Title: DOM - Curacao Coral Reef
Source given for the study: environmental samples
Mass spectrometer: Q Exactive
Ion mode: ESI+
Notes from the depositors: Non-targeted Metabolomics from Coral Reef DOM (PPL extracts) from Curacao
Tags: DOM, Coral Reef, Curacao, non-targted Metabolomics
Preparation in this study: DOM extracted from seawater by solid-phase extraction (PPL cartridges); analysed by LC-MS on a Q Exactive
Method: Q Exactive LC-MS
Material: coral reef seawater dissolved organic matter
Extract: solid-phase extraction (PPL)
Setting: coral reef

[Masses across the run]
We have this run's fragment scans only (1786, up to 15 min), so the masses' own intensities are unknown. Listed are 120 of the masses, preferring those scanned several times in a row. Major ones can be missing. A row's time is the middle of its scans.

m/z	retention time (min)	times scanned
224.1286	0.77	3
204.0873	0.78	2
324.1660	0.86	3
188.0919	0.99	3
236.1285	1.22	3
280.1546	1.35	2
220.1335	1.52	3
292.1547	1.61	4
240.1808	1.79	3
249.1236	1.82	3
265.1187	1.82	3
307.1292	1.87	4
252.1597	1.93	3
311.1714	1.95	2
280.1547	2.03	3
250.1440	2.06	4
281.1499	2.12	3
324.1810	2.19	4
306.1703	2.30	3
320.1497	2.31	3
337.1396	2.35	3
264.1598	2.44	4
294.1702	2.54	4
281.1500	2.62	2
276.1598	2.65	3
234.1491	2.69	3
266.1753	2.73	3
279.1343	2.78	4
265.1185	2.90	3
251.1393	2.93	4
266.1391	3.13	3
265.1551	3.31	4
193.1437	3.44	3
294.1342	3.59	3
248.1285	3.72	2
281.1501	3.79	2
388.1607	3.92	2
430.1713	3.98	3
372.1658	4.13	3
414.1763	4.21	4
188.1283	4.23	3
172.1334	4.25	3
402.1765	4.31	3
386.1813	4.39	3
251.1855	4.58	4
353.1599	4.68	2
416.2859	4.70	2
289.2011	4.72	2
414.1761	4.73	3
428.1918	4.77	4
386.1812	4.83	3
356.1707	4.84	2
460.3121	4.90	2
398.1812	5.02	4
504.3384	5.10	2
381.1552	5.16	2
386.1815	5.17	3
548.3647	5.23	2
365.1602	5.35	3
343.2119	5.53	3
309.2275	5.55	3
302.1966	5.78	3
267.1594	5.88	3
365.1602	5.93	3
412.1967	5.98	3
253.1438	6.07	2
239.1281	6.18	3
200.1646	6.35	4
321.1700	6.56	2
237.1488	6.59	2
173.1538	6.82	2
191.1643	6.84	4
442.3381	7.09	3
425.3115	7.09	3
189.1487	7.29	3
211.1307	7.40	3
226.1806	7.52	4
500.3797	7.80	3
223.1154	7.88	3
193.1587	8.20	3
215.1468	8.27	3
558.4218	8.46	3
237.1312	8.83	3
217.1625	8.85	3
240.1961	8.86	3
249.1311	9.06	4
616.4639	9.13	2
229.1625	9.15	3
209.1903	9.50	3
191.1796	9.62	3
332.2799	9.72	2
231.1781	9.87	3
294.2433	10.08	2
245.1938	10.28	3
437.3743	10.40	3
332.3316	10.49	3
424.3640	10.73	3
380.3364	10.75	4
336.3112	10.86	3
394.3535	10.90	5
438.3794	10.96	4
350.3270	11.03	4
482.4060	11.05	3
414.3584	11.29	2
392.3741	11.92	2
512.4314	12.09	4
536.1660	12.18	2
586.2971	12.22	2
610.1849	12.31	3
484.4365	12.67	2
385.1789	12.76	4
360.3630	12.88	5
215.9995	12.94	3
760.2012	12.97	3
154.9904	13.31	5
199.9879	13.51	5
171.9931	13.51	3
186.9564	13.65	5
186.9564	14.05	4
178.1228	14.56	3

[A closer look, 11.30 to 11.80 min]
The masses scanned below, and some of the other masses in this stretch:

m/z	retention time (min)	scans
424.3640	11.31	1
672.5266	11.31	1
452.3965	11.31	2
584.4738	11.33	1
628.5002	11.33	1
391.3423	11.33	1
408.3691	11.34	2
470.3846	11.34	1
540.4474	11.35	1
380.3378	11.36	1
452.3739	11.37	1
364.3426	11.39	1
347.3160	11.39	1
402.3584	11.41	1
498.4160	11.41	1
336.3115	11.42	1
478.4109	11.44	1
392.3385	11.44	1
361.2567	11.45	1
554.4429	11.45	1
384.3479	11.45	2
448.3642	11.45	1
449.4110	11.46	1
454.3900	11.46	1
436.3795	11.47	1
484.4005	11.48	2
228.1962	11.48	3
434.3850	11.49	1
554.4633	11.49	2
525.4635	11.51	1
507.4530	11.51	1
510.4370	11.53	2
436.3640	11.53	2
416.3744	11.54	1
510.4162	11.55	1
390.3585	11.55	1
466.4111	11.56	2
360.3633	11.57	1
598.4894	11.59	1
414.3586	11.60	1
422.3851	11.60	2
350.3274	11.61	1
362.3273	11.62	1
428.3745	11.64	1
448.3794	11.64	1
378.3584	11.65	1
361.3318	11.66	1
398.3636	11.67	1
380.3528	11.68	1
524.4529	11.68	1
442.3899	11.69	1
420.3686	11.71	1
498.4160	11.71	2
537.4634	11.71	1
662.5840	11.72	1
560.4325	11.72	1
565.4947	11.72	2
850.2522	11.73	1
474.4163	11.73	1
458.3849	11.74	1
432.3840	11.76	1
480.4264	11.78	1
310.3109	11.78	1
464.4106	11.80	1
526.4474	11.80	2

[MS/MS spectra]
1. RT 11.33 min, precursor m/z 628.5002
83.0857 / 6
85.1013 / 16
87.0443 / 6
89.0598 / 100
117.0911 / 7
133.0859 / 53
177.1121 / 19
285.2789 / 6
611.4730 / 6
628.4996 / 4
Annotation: Level 3: related to the [M+NH4]+ ion of Polidocanol, CCCCCCCCCCCCOCCOCCOCCOCCOCCOCCOCCOCCOCCO, with +C2H4 (+28.0313 Da). That gives C32H66O10 ([M+NH4]+). Probably C2H4 more (chain two carbons longer, or two methyls); the site is not known. The scaffold is a hypothesis.
Peaks: m/z 83.0857 C6H11+ | m/z 85.1013 C6H13+ | m/z 87.0443 C4H7O2+ | m/z 89.0598 C4H9O2+ | m/z 117.0911 C6H13O2+ | m/z 133.0859 C6H13O3+ | m/z 177.1121 C8H17O4+ | m/z 285.2789 C18H37O2+ | m/z 611.4730 C32H67O10+ | m/z 628.4996 precursor

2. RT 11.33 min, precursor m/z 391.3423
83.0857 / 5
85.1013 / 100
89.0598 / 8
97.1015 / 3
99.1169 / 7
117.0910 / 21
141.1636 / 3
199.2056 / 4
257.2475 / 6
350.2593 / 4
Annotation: Ion formula C22H47O5+; adduct and structure open. Class: Organooxygen compounds.
Peaks: m/z 83.0857 C6H11+ | m/z 85.1013 C6H13+ | m/z 99.1169 C7H15+ | m/z 117.0910 C6H13O2+ | m/z 199.2056 C13H27O+ | m/z 257.2475 C16H33O2+

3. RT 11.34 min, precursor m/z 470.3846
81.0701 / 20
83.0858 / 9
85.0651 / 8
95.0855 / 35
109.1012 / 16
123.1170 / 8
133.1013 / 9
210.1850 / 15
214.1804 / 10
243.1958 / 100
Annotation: Ion formula probably C27H52NO5+.
Peaks: m/z 81.0701 C6H9+ | m/z 83.0858 C6H11+ | m/z 85.0651 C5H9O+ | m/z 95.0855 C7H11+ | m/z 109.1012 C8H13+ | m/z 123.1170 C9H15+ | m/z 133.1013 C10H13+ | m/z 210.1850 C13H24NO+ | m/z 214.1804 C12H24NO2+ | m/z 243.1958 C14H27O3+

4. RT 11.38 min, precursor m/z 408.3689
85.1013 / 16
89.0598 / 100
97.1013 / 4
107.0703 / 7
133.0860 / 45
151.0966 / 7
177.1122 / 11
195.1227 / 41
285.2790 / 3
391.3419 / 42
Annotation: Tentatively 2-[2-[2-(2-tetradecoxyethoxy)ethoxy]ethoxy]ethanol, CCCCCCCCCCCCCCOCCOCCOCCOCCO or a related isomer (C22H46O5, [M+NH4]+). Class: Organooxygen compounds.
Peaks: m/z 85.1013 C6H13+ | m/z 107.0703 C4H11O3+ | m/z 151.0966 C6H15O4+ | m/z 195.1227 C8H19O5+ | m/z 391.3419 C22H47O5+

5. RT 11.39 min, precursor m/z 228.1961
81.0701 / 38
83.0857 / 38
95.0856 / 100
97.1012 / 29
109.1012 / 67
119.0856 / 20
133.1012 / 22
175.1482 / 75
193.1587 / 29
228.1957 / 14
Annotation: Ion formula C13H26NO2+; adduct and structure open. Class: Fatty Acyls.
Peaks: m/z 81.0701 C6H9+ | m/z 83.0857 C6H11+ | m/z 95.0856 C7H11+ | m/z 97.1012 C7H13+ | m/z 109.1012 C8H13+ | m/z 119.0856 C9H11+ | m/z 133.1012 C10H13+ | m/z 175.1482 C13H19+ | m/z 193.1587 C13H21O+ | m/z 228.1957 precursor

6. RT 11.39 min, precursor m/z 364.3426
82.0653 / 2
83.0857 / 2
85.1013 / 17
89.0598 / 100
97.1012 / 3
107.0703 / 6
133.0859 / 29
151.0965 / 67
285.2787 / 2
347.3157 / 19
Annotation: Tentatively 2-[2-(2-tetradecoxyethoxy)ethoxy]ethanol, CCCCCCCCCCCCCCOCCOCCOCCO or a related isomer (C20H42O4, [M+NH4]+). Class: Organooxygen compounds.
Peaks: m/z 85.1013 C6H13+ | m/z 107.0703 C4H11O3+ | m/z 151.0965 C6H15O4+ | m/z 347.3157 C20H43O4+

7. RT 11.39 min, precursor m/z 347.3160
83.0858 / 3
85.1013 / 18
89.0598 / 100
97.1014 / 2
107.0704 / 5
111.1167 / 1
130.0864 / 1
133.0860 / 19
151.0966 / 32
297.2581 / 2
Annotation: Appears at about the same time as scan 6, and the two masses fit one molecule, C20H42O4, as [M+NH4]+ there and [M+H]+ here. That would make the ion C20H43O4+.
Peaks: m/z 85.1013 C6H13+ | m/z 107.0704 C4H11O3+ | m/z 151.0966 C6H15O4+

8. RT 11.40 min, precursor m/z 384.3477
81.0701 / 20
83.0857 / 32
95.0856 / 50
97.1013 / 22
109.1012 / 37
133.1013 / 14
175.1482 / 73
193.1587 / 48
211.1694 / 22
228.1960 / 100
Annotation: Ion formula C23H46NO3+; adduct and structure open.
Peaks: m/z 81.0701 C6H9+ | m/z 83.0857 C6H11+ | m/z 95.0856 C7H11+ | m/z 97.1013 C7H13+ | m/z 109.1012 C8H13+ | m/z 133.1013 C10H13+ | m/z 175.1482 C13H19+ | m/z 193.1587 C13H21O+ | m/z 211.1694 C13H23O2+ | m/z 228.1960 C13H26NO2+

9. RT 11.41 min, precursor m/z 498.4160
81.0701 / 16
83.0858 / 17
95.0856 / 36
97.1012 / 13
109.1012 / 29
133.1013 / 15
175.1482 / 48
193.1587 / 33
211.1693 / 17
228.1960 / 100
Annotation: The ion is best explained as C29H56NO5+.
Peaks: m/z 81.0701 C6H9+ | m/z 83.0858 C6H11+ | m/z 95.0856 C7H11+ | m/z 97.1012 C7H13+ | m/z 109.1012 C8H13+ | m/z 133.1013 C10H13+ | m/z 175.1482 C13H19+ | m/z 193.1587 C13H21O+ | m/z 211.1693 C13H23O2+ | m/z 228.1960 C13H26NO2+

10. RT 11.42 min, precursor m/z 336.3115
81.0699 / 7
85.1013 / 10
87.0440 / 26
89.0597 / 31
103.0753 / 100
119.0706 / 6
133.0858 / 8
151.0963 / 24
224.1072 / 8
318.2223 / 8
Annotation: Ion formula probably C18H42NO4+.
Peaks: m/z 81.0699 C6H9+ | m/z 85.1013 C6H13+ | m/z 87.0440 C4H7O2+ | m/z 103.0753 C5H11O2+ | m/z 119.0706 C5H11O3+ | m/z 151.0963 C6H15O4+

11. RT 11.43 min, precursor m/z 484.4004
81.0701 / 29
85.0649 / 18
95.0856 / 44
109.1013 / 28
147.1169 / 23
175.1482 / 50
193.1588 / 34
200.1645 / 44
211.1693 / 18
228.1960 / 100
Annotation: Ion formula probably C28H54NO5+.
Peaks: m/z 81.0701 C6H9+ | m/z 85.0649 C5H9O+ | m/z 95.0856 C7H11+ | m/z 109.1013 C8H13+ | m/z 147.1169 C11H15+ | m/z 175.1482 C13H19+ | m/z 193.1588 C13H21O+ | m/z 200.1645 C11H22NO2+ | m/z 211.1693 C13H23O2+ | m/z 228.1960 C13H26NO2+

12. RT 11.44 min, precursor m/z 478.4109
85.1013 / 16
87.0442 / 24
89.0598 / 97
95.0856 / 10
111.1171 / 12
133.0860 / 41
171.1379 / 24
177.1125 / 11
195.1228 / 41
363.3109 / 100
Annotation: Likely formula C26H52O6 ([M+NH4]+, ion C26H56NO6+).
Peaks: m/z 85.1013 C6H13+ | m/z 87.0442 C4H7O2+ | m/z 95.0856 C7H11+ | m/z 111.1171 C8H15+ | m/z 171.1379 C10H19O2+ | m/z 195.1228 C8H19O5+ | m/z 363.3109 C20H43O5+

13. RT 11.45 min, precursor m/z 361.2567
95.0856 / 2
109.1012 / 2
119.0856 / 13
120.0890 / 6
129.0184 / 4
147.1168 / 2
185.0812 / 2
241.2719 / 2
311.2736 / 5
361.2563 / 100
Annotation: Small ions: 147.1168 C11H15+, 129.0184 C5H5O4+, 119.0856 C9H11+, 109.1012 C8H13+, 95.0856 C7H11+.

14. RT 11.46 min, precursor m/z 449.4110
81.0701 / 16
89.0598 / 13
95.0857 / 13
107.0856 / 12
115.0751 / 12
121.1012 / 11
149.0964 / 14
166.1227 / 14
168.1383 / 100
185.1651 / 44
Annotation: Best formula C28H52N2O2 as [M+H]+; not identified further.
Peaks: m/z 81.0701 C6H9+ | m/z 95.0857 C7H11+ | m/z 107.0856 C8H11+ | m/z 115.0751 C6H11O2+ | m/z 121.1012 C9H13+ | m/z 149.0964 C10H13O+ | m/z 166.1227 C10H16NO+ | m/z 168.1383 C10H18NO+ | m/z 185.1651 C10H21N2O+

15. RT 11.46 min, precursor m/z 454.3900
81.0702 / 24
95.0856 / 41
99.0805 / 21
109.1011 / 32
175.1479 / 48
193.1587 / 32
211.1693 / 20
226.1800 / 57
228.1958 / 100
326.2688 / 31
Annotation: Ion formula probably C27H52NO4+.
Peaks: m/z 81.0702 C6H9+ | m/z 95.0856 C7H11+ | m/z 99.0805 C6H11O+ | m/z 109.1011 C8H13+ | m/z 175.1479 C13H19+ | m/z 193.1587 C13H21O+ | m/z 211.1693 C13H23O2+ | m/z 226.1800 C13H24NO2+ | m/z 228.1958 C13H26NO2+ | m/z 326.2688 C19H36NO3+

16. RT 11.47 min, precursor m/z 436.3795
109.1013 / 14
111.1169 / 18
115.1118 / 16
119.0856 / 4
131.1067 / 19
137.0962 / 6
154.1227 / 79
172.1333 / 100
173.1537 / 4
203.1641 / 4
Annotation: Likely formula C27H49NO3 ([M+H]+, ion C27H50NO3+).
Peaks: m/z 109.1013 C8H13+ | m/z 111.1169 C8H15+ | m/z 115.1118 C7H15O+ | m/z 131.1067 C7H15O2+ | m/z 137.0962 C9H13O+ | m/z 154.1227 C9H16NO+ | m/z 172.1333 C9H18NO2+ | m/z 173.1537 C10H21O2+

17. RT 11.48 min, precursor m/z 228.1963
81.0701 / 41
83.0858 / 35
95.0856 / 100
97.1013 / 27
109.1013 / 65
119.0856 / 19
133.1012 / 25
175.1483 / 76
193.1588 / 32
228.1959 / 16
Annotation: Ion formula C13H26NO2+; adduct and structure open. Class: Fatty Acyls.
Peaks: m/z 81.0701 C6H9+ | m/z 83.0858 C6H11+ | m/z 95.0856 C7H11+ | m/z 97.1013 C7H13+ | m/z 109.1013 C8H13+ | m/z 119.0856 C9H11+ | m/z 133.1012 C10H13+ | m/z 175.1483 C13H19+ | m/z 193.1588 C13H21O+ | m/z 228.1959 precursor

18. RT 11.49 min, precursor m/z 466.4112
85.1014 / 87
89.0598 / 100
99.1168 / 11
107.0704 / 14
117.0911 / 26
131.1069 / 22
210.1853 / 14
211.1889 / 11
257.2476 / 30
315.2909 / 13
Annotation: Likely formula C25H52O6 ([M+NH4]+, ion C25H56NO6+). Class: Organooxygen compounds.
Peaks: m/z 85.1014 C6H13+ | m/z 99.1168 C7H15+ | m/z 107.0704 C4H11O3+ | m/z 117.0911 C6H13O2+ | m/z 131.1069 C7H15O2+ | m/z 210.1853 C13H24NO+
Chance of each structure for C25H52O6 [M+NH4]+: CCCCCCCCCCCCOCCOCCOCC(C)OCC(C)OCC(C)O (in silico), p=11% | CCCCCCCCCCCCOCC(C)OCC(C)OCC(C)OCCOCCO, p=6% | something else, p=83%

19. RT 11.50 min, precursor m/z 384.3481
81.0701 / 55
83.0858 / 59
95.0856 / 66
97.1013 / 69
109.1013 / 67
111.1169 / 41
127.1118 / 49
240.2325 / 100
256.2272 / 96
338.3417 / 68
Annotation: Likely formula C23H45NO3 ([M+H]+, ion C23H46NO3+).
Peaks: m/z 81.0701 C6H9+ | m/z 83.0858 C6H11+ | m/z 95.0856 C7H11+ | m/z 97.1013 C7H13+ | m/z 109.1013 C8H13+ | m/z 111.1169 C8H15+ | m/z 127.1118 C8H15O+ | m/z 240.2325 C15H30NO+ | m/z 256.2272 C15H30NO2+ | m/z 338.3417 C22H44NO+

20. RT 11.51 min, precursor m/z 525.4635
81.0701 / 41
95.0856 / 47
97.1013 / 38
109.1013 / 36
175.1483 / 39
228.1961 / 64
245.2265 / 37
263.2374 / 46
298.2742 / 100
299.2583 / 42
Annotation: Ion formula probably C31H61N2O4+. This ion alone may not settle the call.
Peaks: m/z 81.0701 C6H9+ | m/z 95.0856 C7H11+ | m/z 97.1013 C7H13+ | m/z 109.1013 C8H13+ | m/z 175.1483 C13H19+ | m/z 228.1961 C13H26NO2+ | m/z 245.2265 C18H29+ | m/z 263.2374 C18H31O+ | m/z 298.2742 C18H36NO2+ | m/z 299.2583 C18H35O3+

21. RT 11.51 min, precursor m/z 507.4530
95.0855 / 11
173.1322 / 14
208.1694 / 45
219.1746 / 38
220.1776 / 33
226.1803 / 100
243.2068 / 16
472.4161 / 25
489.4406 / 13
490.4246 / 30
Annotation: Ion formula C31H59N2O3+; adduct and structure open.
Peaks: m/z 95.0855 C7H11+ | m/z 173.1322 C13H17+ | m/z 208.1694 C13H22NO+ | m/z 219.1746 C15H23O+ | m/z 226.1803 C13H24NO2+ | m/z 243.2068 C13H27N2O2+ | m/z 472.4161 C31H54NO2+ | m/z 489.4406 C31H57N2O2+ | m/z 490.4246 C31H56NO3+

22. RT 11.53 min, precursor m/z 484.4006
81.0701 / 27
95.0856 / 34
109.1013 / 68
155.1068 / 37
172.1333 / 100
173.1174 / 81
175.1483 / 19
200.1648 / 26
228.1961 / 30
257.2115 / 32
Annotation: Ion formula probably C28H54NO5+.
Peaks: m/z 81.0701 C6H9+ | m/z 95.0856 C7H11+ | m/z 109.1013 C8H13+ | m/z 155.1068 C9H15O2+ | m/z 172.1333 C9H18NO2+ | m/z 173.1174 C9H17O3+ | m/z 175.1483 C13H19+ | m/z 200.1648 C11H22NO2+ | m/z 228.1961 C13H26NO2+ | m/z 257.2115 C15H29O3+

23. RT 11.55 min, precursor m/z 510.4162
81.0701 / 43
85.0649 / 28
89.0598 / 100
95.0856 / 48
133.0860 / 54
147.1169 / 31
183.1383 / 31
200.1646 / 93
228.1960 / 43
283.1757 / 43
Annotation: Ion formula probably C30H56NO5+.
Peaks: m/z 81.0701 C6H9+ | m/z 85.0649 C5H9O+ | m/z 95.0856 C7H11+ | m/z 147.1169 C11H15+ | m/z 183.1383 C11H19O2+ | m/z 200.1646 C11H22NO2+ | m/z 228.1960 C13H26NO2+

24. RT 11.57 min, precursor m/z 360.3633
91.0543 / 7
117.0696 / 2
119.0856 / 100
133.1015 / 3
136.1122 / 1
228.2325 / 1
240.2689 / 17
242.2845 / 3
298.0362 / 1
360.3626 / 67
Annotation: Ion formula C25H46N+; adduct and structure open. Class: Benzene and substituted derivatives.
Peaks: m/z 91.0543 C7H7+ | m/z 119.0856 C9H11+ | m/z 240.2689 C16H34N+ | m/z 360.3626 precursor

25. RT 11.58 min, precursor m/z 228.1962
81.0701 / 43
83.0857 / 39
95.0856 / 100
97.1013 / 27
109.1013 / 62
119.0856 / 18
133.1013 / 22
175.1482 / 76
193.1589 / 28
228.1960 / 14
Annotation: Ion formula C13H26NO2+; adduct and structure open. Class: Fatty Acyls.
Peaks: m/z 81.0701 C6H9+ | m/z 83.0857 C6H11+ | m/z 95.0856 C7H11+ | m/z 97.1013 C7H13+ | m/z 109.1013 C8H13+ | m/z 119.0856 C9H11+ | m/z 133.1013 C10H13+ | m/z 175.1482 C13H19+ | m/z 193.1589 C13H21O+ | m/z 228.1960 precursor

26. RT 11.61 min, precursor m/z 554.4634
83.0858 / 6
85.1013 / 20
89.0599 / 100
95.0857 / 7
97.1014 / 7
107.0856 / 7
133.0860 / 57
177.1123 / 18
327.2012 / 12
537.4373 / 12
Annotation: Likely formula C29H60O8 ([M+NH4]+, ion C29H64NO8+). Class: Organooxygen compounds.
Peaks: m/z 83.0858 C6H11+ | m/z 85.1013 C6H13+ | m/z 95.0857 C7H11+ | m/z 97.1014 C7H13+ | m/z 107.0856 C8H11+ | m/z 327.2012 C14H31O8+ | m/z 537.4373 C29H61O8+
Chance of each structure for C29H60O8 [M+NH4]+: CCCCCCCCCCCCCCCOCCOCCOCCOCCOCCOCCOCCO, p=48% | something else, p=52%

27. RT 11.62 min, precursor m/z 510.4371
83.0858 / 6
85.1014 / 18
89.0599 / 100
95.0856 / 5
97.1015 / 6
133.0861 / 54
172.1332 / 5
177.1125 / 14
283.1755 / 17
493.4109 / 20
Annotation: Likely formula C27H56O7 ([M+NH4]+, ion C27H60NO7+). Class: Organooxygen compounds.
Peaks: m/z 83.0858 C6H11+ | m/z 85.1014 C6H13+ | m/z 95.0856 C7H11+ | m/z 97.1015 C7H13+ | m/z 172.1332 C9H18NO2+ | m/z 283.1755 C12H27O7+ | m/z 493.4109 C27H57O7+
Chance of each structure for C27H56O7 [M+NH4]+: CCCCCCCCCCCCCCCOCCOCCOCCOCCOCCOCCO, p=50% | something else, p=50%

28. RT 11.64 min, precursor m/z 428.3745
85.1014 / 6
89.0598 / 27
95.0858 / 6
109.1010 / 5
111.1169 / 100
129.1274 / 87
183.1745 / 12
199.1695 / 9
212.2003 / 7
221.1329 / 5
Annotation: Ion formula probably C25H50NO4+.
Peaks: m/z 85.1014 C6H13+ | m/z 95.0858 C7H11+ | m/z 109.1010 C8H13+ | m/z 111.1169 C8H15+ | m/z 129.1274 C8H17O+ | m/z 183.1745 C12H23O+ | m/z 199.1695 C12H23O2+ | m/z 212.2003 C13H26NO+

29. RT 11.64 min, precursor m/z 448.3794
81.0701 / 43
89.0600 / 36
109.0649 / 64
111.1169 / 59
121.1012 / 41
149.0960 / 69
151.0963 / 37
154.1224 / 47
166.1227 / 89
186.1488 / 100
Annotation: Ion formula C28H50NO3+; adduct and structure open.
Peaks: m/z 81.0701 C6H9+ | m/z 109.0649 C7H9O+ | m/z 111.1169 C8H15+ | m/z 121.1012 C9H13+ | m/z 149.0960 C10H13O+ | m/z 154.1224 C9H16NO+ | m/z 166.1227 C10H16NO+ | m/z 186.1488 C10H20NO2+

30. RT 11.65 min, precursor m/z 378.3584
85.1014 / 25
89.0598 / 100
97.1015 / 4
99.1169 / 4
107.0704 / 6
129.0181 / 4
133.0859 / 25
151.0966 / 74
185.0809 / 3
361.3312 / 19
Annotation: Tentatively 2-[2-(2-pentadecoxyethoxy)ethoxy]ethanol, CCCCCCCCCCCCCCCOCCOCCOCCO or a related isomer (C21H44O4, [M+NH4]+). Class: Organooxygen compounds.
Peaks: m/z 85.1014 C6H13+ | m/z 97.1015 C7H13+ | m/z 107.0704 C4H11O3+ | m/z 151.0966 C6H15O4+ | m/z 361.3312 C21H45O4+

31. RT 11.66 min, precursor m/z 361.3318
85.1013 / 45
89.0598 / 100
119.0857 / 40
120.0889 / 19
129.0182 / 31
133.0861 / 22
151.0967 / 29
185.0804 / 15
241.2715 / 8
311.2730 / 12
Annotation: Elutes with scan 30, and together they fit one molecule, C21H44O4, as [M+NH4]+ there and [M+H]+ here. So this ion is probably C21H45O4+.
Peaks: m/z 85.1013 C6H13+ | m/z 119.0857 C9H11+ | m/z 151.0967 C6H15O4+

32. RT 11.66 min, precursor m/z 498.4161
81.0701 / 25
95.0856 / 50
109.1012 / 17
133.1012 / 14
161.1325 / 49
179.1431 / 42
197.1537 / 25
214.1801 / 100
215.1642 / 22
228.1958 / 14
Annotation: Ion formula probably C29H56NO5+.
Peaks: m/z 81.0701 C6H9+ | m/z 95.0856 C7H11+ | m/z 109.1012 C8H13+ | m/z 133.1012 C10H13+ | m/z 161.1325 C12H17+ | m/z 179.1431 C12H19O+ | m/z 197.1537 C12H21O2+ | m/z 214.1801 C12H24NO2+ | m/z 215.1642 C12H23O3+ | m/z 228.1958 C13H26NO2+

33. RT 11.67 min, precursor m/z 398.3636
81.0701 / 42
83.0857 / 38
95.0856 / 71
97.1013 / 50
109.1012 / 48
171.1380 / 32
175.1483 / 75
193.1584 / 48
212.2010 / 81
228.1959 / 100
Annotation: Ion formula probably C24H48NO3+.
Peaks: m/z 81.0701 C6H9+ | m/z 83.0857 C6H11+ | m/z 95.0856 C7H11+ | m/z 97.1013 C7H13+ | m/z 109.1012 C8H13+ | m/z 171.1380 C10H19O2+ | m/z 175.1483 C13H19+ | m/z 193.1584 C13H21O+ | m/z 212.2010 C13H26NO+ | m/z 228.1959 C13H26NO2+

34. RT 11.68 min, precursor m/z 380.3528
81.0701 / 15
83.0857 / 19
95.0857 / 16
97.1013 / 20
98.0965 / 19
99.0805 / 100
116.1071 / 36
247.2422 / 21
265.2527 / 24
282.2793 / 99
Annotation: Ion formula probably C24H46NO2+.
Peaks: m/z 81.0701 C6H9+ | m/z 83.0857 C6H11+ | m/z 95.0857 C7H11+ | m/z 97.1013 C7H13+ | m/z 98.0965 C6H12N+ | m/z 99.0805 C6H11O+ | m/z 116.1071 C6H14NO+ | m/z 247.2422 C18H31+ | m/z 265.2527 C18H33O+ | m/z 282.2793 C18H36NO+

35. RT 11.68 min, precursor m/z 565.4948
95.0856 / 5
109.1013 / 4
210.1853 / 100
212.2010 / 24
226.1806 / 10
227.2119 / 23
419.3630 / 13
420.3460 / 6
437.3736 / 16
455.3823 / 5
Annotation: Ion formula C34H65N2O4+; adduct and structure open.
Peaks: m/z 95.0856 C7H11+ | m/z 210.1853 C13H24NO+ | m/z 212.2010 C13H26NO+ | m/z 226.1806 C13H24NO2+ | m/z 227.2119 C13H27N2O+ | m/z 419.3630 C26H47N2O2+ | m/z 420.3460 C26H46NO3+ | m/z 437.3736 C26H49N2O3+

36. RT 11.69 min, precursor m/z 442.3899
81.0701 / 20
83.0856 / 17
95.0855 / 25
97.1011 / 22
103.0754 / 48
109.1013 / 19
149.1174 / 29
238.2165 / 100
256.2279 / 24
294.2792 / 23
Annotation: Ion formula probably C26H52NO4+.
Peaks: m/z 81.0701 C6H9+ | m/z 83.0856 C6H11+ | m/z 95.0855 C7H11+ | m/z 97.1011 C7H13+ | m/z 103.0754 C5H11O2+ | m/z 109.1013 C8H13+ | m/z 149.1174 C7H17O3+ | m/z 238.2165 C15H28NO+ | m/z 256.2279 C15H30NO2+ | m/z 294.2792 C19H36NO+

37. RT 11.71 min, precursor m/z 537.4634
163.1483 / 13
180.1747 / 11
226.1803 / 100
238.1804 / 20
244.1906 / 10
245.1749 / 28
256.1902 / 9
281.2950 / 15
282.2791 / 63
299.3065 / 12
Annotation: Ion formula probably C32H61N2O4+.
Peaks: m/z 163.1483 C12H19+ | m/z 180.1747 C12H22N+ | m/z 226.1803 C13H24NO2+ | m/z 238.1804 C14H24NO2+ | m/z 244.1906 C13H26NO3+ | m/z 245.1749 C13H25O4+ | m/z 256.1902 C14H26NO3+ | m/z 281.2950 C18H37N2+ | m/z 282.2791 C18H36NO+ | m/z 299.3065 C18H39N2O+

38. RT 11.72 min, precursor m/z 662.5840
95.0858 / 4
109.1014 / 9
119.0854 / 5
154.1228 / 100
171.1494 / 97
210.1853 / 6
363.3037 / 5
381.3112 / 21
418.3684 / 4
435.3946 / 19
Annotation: Formula candidates: C40H76N3O4+ 0.22. Small ions: 171.1494 C9H19N2O+, 154.1228 C9H16NO+, 109.1014 C8H13+.

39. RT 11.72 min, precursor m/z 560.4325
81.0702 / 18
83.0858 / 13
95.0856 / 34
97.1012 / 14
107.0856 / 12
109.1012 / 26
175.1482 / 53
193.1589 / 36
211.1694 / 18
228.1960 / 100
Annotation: Ion formula probably C34H58NO5+.
Peaks: m/z 81.0702 C6H9+ | m/z 83.0858 C6H11+ | m/z 95.0856 C7H11+ | m/z 97.1012 C7H13+ | m/z 107.0856 C8H11+ | m/z 109.1012 C8H13+ | m/z 175.1482 C13H19+ | m/z 193.1589 C13H21O+ | m/z 211.1694 C13H23O2+ | m/z 228.1960 C13H26NO2+

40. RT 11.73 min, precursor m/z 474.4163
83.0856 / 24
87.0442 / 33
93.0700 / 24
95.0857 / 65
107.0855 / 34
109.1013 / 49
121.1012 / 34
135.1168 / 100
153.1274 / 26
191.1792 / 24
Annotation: Ion formula probably C27H56NO5+.
Peaks: m/z 83.0856 C6H11+ | m/z 87.0442 C4H7O2+ | m/z 93.0700 C7H9+ | m/z 95.0857 C7H11+ | m/z 107.0855 C8H11+ | m/z 109.1013 C8H13+ | m/z 121.1012 C9H13+ | m/z 135.1168 C10H15+ | m/z 153.1274 C10H17O+ | m/z 191.1792 C14H23+

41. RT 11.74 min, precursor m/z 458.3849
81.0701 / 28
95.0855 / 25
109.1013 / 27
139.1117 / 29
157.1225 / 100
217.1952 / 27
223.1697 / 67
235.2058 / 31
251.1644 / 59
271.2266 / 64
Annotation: Likely formula C26H48O5 ([M+NH4]+, ion C26H52NO5+).
Peaks: m/z 81.0701 C6H9+ | m/z 95.0855 C7H11+ | m/z 109.1013 C8H13+ | m/z 139.1117 C9H15O+ | m/z 157.1225 C9H17O2+ | m/z 217.1952 C16H25+ | m/z 223.1697 C14H23O2+ | m/z 235.2058 C16H27O+ | m/z 251.1644 C15H23O3+ | m/z 271.2266 C16H31O3+

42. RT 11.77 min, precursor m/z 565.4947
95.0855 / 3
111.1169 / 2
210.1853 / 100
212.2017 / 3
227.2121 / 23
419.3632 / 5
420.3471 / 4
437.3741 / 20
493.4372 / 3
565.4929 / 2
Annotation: Ion formula C34H65N2O4+; adduct and structure open.
Peaks: m/z 210.1853 C13H24NO+ | m/z 227.2121 C13H27N2O+ | m/z 419.3632 C26H47N2O2+ | m/z 420.3471 C26H46NO3+ | m/z 437.3741 C26H49N2O3+ | m/z 565.4929 precursor

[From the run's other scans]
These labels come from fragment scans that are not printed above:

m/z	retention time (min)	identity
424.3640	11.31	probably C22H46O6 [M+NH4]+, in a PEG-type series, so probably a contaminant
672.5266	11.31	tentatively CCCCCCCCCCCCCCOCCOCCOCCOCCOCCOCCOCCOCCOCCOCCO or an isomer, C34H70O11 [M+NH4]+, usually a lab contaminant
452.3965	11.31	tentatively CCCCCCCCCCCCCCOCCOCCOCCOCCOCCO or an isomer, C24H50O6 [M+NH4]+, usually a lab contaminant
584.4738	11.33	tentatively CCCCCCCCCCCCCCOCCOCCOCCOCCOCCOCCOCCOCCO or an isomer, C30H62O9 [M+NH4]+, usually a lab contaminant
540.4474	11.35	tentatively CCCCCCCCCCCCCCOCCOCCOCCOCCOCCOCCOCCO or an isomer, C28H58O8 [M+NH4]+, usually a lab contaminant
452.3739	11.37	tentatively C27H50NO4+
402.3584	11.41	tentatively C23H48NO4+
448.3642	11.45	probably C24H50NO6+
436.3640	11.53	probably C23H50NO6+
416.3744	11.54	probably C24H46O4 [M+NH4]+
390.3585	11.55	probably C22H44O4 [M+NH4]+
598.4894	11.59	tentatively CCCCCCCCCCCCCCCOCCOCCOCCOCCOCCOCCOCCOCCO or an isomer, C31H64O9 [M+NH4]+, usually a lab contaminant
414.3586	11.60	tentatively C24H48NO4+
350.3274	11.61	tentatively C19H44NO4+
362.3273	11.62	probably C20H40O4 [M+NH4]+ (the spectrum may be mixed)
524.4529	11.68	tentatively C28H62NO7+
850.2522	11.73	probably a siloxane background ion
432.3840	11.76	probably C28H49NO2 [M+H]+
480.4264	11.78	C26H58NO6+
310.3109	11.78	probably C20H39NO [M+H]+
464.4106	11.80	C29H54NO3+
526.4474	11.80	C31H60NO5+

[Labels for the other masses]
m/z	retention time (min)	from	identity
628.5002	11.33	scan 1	probably C32H66O10 [M+NH4]+, in a PEG-type series, so probably a contaminant
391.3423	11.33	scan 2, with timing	probably [M+H]+ of the molecule that gives 408.3691 (C22H46O5), usually a lab contaminant
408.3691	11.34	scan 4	tentatively 2-[2-[2-(2-tetradecoxyethoxy)ethoxy]ethoxy]ethanol or an isomer, C22H46O5 [M+NH4]+, usually a lab contaminant
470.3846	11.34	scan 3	tentatively C27H52NO5+
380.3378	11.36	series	likely a PEG-type polymer or detergent, one of a series with steps of C2H4O
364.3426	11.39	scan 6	tentatively 2-[2-(2-tetradecoxyethoxy)ethoxy]ethanol or an isomer, C20H42O4 [M+NH4]+, usually a lab contaminant
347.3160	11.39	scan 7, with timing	probably [M+H]+ of the molecule that gives 364.3426 (tentatively 2-[2-(2-tetradecoxyethoxy)ethoxy]ethanol or an isomer), usually a lab contaminant
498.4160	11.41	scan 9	C29H56NO5+
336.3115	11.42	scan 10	tentatively C18H42NO4+, in a PEG-type series, so probably a contaminant
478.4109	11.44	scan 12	probably C26H52O6 [M+NH4]+
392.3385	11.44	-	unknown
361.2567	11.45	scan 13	unknown
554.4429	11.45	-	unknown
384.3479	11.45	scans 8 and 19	probably C23H45NO3 [M+H]+
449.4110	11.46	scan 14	probably C28H52N2O2 [M+H]+
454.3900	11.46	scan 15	tentatively C27H52NO4+
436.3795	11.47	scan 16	probably C27H49NO3 [M+H]+
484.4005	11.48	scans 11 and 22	tentatively C28H54NO5+
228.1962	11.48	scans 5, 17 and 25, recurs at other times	C13H26NO2+ (perhaps background, or a peak's tail)
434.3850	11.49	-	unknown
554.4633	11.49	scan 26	probably C29H60O8 [M+NH4]+, in a PEG-type series, so probably a contaminant
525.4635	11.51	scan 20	tentatively C31H61N2O4+
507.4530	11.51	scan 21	C31H59N2O3+
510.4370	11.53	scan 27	probably C27H56O7 [M+NH4]+, in a PEG-type series, so probably a contaminant
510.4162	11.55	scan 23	tentatively C30H56NO5+
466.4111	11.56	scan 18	probably C25H52O6 [M+NH4]+, in a PEG-type series, so probably a contaminant
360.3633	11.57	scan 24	C25H46N+
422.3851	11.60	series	likely a PEG-type polymer or detergent, one of a series with steps of C2H4O
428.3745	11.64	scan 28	tentatively C25H50NO4+
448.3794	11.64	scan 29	C28H50NO3+
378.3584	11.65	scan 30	tentatively 2-[2-(2-pentadecoxyethoxy)ethoxy]ethanol or an isomer, C21H44O4 [M+NH4]+, usually a lab contaminant
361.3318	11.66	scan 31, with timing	probably [M+H]+ of the molecule that gives 378.3584 (tentatively 2-[2-(2-pentadecoxyethoxy)ethoxy]ethanol or an isomer), usually a lab contaminant
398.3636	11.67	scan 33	tentatively C24H48NO3+
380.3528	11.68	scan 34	tentatively C24H46NO2+
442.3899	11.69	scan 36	tentatively C26H52NO4+
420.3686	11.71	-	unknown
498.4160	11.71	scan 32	tentatively C29H56NO5+
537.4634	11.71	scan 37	tentatively C32H61N2O4+
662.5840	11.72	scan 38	unknown
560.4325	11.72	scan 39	tentatively C34H58NO5+
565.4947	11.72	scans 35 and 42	C34H65N2O4+
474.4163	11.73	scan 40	tentatively C27H56NO5+
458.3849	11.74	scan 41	probably C26H48O5 [M+NH4]+

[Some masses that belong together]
- At 11.34 min, 2 masses probably come from one molecule, tentatively 2-[2-[2-(2-tetradecoxyethoxy)ethoxy]ethoxy]ethanol or an isomer (C22H46O5), usually a lab contaminant: 408.3691 [M+NH4]+ and 391.3423 [M+H]+.
- At 11.39 min, 2 masses probably come from one molecule, tentatively 2-[2-(2-tetradecoxyethoxy)ethoxy]ethanol or an isomer (C20H42O4), usually a lab contaminant: 364.3426 [M+NH4]+ and 347.3160 [M+H]+.
- At 11.65 min, 2 masses probably come from one molecule, tentatively 2-[2-(2-pentadecoxyethoxy)ethoxy]ethanol or an isomer (C21H44O4), usually a lab contaminant: 378.3584 [M+NH4]+ and 361.3318 [M+H]+.